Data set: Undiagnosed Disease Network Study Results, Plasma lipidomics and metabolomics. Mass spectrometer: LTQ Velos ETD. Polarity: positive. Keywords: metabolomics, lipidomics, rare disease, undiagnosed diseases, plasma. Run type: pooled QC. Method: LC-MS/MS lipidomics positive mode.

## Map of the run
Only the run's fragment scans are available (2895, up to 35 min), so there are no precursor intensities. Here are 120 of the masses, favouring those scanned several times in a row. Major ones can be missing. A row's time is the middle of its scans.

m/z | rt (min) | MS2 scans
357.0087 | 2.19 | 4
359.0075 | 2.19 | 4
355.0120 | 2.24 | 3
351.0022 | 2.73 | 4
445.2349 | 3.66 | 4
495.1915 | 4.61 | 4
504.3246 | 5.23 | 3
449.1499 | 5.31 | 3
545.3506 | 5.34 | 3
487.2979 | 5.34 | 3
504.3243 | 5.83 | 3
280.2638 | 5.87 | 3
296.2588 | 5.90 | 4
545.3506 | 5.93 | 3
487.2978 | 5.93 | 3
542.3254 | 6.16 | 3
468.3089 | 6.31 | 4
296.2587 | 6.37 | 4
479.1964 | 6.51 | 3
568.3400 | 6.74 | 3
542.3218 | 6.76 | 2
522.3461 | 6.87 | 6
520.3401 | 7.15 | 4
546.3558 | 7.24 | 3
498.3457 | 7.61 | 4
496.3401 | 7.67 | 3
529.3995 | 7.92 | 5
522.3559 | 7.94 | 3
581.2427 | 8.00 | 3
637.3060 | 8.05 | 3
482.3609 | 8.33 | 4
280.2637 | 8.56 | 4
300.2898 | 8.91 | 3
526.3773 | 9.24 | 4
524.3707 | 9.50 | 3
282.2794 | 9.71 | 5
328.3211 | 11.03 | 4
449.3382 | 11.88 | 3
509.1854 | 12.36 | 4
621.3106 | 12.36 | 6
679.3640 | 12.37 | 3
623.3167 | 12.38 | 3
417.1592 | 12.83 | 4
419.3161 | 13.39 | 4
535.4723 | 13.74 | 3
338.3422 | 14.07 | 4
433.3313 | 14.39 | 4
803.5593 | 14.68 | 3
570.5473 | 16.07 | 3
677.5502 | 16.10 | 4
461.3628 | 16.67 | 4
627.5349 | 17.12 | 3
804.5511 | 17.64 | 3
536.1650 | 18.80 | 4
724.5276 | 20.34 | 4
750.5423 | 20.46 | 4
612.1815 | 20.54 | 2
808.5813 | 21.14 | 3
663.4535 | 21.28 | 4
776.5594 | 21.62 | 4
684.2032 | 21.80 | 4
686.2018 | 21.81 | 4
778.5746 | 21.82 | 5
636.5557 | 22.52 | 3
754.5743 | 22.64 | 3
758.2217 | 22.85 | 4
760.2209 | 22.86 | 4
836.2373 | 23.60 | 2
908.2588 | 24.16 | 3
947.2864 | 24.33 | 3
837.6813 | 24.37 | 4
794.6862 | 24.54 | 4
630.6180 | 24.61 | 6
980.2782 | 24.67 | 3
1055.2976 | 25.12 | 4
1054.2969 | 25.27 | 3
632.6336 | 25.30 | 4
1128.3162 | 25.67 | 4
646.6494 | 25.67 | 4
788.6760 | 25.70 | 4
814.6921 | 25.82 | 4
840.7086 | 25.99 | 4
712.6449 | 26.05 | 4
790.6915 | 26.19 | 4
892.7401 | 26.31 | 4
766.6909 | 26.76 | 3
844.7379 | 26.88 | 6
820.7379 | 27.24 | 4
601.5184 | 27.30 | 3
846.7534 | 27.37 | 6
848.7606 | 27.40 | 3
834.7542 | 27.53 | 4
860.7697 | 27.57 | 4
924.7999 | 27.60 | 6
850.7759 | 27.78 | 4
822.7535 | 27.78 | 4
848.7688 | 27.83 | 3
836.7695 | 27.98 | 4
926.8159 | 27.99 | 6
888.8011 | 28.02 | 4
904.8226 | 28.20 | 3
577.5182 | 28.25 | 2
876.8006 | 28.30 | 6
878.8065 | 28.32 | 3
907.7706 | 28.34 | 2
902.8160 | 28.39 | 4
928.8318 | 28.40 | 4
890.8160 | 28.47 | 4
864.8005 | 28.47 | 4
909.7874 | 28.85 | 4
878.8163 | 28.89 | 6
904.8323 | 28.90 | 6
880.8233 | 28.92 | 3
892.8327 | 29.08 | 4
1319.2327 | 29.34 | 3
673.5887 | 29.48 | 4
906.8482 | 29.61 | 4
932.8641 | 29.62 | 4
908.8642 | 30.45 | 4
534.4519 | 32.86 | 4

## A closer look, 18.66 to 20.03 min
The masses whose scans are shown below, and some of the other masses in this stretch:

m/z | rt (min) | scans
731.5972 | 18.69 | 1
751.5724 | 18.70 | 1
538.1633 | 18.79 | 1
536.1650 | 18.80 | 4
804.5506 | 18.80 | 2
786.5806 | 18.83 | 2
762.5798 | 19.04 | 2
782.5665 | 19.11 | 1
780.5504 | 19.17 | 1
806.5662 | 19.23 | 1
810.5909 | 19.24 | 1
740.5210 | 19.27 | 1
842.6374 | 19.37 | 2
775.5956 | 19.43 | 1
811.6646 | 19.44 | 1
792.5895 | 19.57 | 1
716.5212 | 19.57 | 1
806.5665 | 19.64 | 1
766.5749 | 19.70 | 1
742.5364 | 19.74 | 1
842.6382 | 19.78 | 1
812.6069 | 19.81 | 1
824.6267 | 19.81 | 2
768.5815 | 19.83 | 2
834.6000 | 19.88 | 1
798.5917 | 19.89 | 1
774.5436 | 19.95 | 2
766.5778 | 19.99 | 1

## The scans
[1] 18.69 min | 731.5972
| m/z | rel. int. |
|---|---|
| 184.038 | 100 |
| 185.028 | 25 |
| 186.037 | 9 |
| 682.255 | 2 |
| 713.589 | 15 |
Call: Best ion formula, uncertain: C41H82N2O6P+. What was isolated is the M+2 isotope of that ion.

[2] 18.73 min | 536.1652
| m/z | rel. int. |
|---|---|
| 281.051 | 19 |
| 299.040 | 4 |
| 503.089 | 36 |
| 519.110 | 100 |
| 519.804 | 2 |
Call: Reads as siloxane background ion. This scan alone may not settle the call. (p = 0.93)

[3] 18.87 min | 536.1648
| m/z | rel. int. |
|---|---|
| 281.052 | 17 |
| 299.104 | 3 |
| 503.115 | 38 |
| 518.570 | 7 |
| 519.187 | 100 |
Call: Reads as siloxane background ion. This scan alone may not settle the call. (p = 0.93)

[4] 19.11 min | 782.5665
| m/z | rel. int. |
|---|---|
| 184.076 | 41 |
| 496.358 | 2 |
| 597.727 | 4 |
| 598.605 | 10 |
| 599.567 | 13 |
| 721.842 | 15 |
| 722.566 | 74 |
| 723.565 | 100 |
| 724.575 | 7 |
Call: Best ion formula, uncertain: C44H81NO8P+.

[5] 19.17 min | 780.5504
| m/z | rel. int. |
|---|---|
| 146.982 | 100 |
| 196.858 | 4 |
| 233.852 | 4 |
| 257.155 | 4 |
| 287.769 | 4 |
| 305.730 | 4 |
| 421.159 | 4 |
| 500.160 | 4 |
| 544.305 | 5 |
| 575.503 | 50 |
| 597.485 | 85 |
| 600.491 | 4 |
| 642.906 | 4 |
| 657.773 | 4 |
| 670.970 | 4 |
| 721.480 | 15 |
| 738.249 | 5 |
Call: Ion C42H80NNaO8P+, likely [M+Na]+ of C42H80NO8P; structure open. (p = 0.81). Likely class: Glycerophospholipids.
Fragment ions: 721.480: C39H71NaO8P+ (C3H9N lost); 146.982: C2H5NaO4P+

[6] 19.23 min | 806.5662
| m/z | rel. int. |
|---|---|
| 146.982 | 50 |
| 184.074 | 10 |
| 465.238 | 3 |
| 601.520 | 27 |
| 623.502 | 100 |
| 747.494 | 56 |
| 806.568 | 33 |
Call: Probably PC 36:3, C44H82NO8P, as [M+Na]+. (p = 0.84).
Fragment ions: 806.568: precursor; 747.494: C41H73NaO8P+ (C3H9N lost); 146.982: C2H5NaO4P+

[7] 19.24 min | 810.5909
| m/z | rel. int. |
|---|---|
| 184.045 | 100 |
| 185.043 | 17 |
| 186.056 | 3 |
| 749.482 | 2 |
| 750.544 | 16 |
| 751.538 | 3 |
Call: Best ion formula, uncertain: C46H83NO8P+. What was isolated is the M+2 isotope of that ion.

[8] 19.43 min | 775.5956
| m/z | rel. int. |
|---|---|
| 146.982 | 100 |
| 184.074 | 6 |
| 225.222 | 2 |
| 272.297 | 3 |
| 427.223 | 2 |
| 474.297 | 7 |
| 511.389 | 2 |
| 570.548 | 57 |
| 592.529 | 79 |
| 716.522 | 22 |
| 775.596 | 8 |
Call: Best ion formula, uncertain: C42H84N2O8P+. (p = 0.79). Likely class: Glycerophospholipids. This scan alone may not settle the call.
Fragment ions: 775.596: precursor; 716.522: C39H75NO8P+ (C3H9N lost); 592.529: C37H70NO4+; 570.548: C35H72NO4+; 474.297: C24H45NO6P+; 184.074: C5H15NO4P+

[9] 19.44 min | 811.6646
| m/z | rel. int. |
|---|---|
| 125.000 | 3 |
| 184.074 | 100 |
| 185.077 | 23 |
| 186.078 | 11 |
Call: Tentatively the lipid SM 42:3;O2 (C47H91N2O6P, [M+H]+). (p = 0.58).
Fragment ions: 184.074: C5H15NO4P+

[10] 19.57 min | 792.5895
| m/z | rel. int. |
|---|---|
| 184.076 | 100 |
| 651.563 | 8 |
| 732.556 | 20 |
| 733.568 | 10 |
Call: Best ion formula, uncertain: C46H83NO7P+. (p = 0.90).
Fragment ions: 184.076: C12H10NO+

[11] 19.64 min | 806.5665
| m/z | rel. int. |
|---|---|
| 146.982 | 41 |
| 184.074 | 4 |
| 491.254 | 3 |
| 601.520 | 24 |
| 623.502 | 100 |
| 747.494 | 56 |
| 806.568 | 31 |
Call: Probably PC 36:3, C44H82NO8P, as [M+Na]+. (p = 0.84).
Fragment ions: 806.568: precursor; 747.494: C41H73NaO8P+ (C3H9N lost); 146.982: C2H5NaO4P+

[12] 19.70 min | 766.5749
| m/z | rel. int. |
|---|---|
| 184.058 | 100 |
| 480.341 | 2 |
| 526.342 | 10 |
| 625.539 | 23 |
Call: Composition C44H81NO7P+; not identified further. This scan alone may not settle the call.

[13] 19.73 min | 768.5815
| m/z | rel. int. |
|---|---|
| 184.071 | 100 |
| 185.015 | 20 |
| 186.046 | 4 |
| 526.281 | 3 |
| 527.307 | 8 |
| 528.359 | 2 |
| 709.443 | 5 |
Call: Best ion formula, uncertain: C44H81NO7P+. What was isolated is the M+2 isotope of that ion.

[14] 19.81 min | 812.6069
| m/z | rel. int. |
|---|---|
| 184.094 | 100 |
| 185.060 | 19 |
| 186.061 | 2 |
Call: Best ion formula, uncertain: C46H85NO8P+. What was isolated is the M+2 isotope of that ion.

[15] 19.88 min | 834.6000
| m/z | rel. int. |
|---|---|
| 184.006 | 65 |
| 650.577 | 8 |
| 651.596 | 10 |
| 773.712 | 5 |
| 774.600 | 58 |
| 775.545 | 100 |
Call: Best ion formula, uncertain: C48H85NO8P+.

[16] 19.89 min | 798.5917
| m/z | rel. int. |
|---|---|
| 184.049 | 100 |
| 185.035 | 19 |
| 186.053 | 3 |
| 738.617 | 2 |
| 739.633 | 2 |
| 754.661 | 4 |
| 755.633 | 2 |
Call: Best ion formula, uncertain: C45H83NO8P+. What was isolated is the M+2 isotope of that ion.

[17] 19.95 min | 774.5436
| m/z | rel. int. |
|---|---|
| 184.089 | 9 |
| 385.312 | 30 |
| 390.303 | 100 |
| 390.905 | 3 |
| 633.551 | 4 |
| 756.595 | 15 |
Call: Best ion formula, uncertain: C45H77NO7P+. This scan alone may not settle the call. (p = 0.70).
Fragment ions: 385.312: C26H41O2+

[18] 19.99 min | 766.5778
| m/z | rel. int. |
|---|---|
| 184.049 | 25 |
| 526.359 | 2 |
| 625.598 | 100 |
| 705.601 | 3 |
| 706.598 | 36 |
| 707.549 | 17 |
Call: Best ion formula, uncertain: C44H81NO7P+. This scan alone may not settle the call.

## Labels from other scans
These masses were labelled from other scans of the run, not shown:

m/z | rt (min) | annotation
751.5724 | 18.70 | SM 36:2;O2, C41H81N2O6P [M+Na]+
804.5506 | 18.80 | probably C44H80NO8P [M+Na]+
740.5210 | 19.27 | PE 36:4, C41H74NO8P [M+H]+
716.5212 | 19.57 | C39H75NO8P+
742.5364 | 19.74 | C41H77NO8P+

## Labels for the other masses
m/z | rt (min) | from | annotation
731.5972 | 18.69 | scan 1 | perhaps an isotope peak of C41H82N2O6P+
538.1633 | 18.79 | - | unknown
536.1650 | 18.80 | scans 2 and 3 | probably a siloxane background ion
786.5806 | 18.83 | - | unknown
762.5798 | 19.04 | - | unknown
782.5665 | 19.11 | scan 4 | tentatively C44H81NO8P+
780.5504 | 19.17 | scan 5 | probably C42H80NO8P [M+Na]+
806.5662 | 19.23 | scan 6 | likely PC 36:3, C44H82NO8P [M+Na]+
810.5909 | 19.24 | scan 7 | perhaps an isotope peak of C46H83NO8P+
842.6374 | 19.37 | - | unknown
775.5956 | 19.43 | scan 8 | tentatively C42H84N2O8P+
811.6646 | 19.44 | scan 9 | tentatively SM 42:3;O2, C47H91N2O6P [M+H]+
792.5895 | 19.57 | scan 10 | tentatively C46H83NO7P+
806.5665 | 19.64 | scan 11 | likely PC 36:3, C44H82NO8P [M+Na]+
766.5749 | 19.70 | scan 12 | probably C44H81NO7P+
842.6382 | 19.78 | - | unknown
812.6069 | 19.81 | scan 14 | perhaps an isotope peak of C46H85NO8P+
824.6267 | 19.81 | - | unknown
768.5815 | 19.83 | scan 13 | perhaps an isotope peak of C44H81NO7P+
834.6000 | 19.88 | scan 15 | tentatively C48H85NO8P+
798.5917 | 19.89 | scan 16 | perhaps an isotope peak of C45H83NO8P+
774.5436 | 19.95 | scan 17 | tentatively C45H77NO7P+
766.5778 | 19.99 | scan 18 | tentatively C44H81NO7P+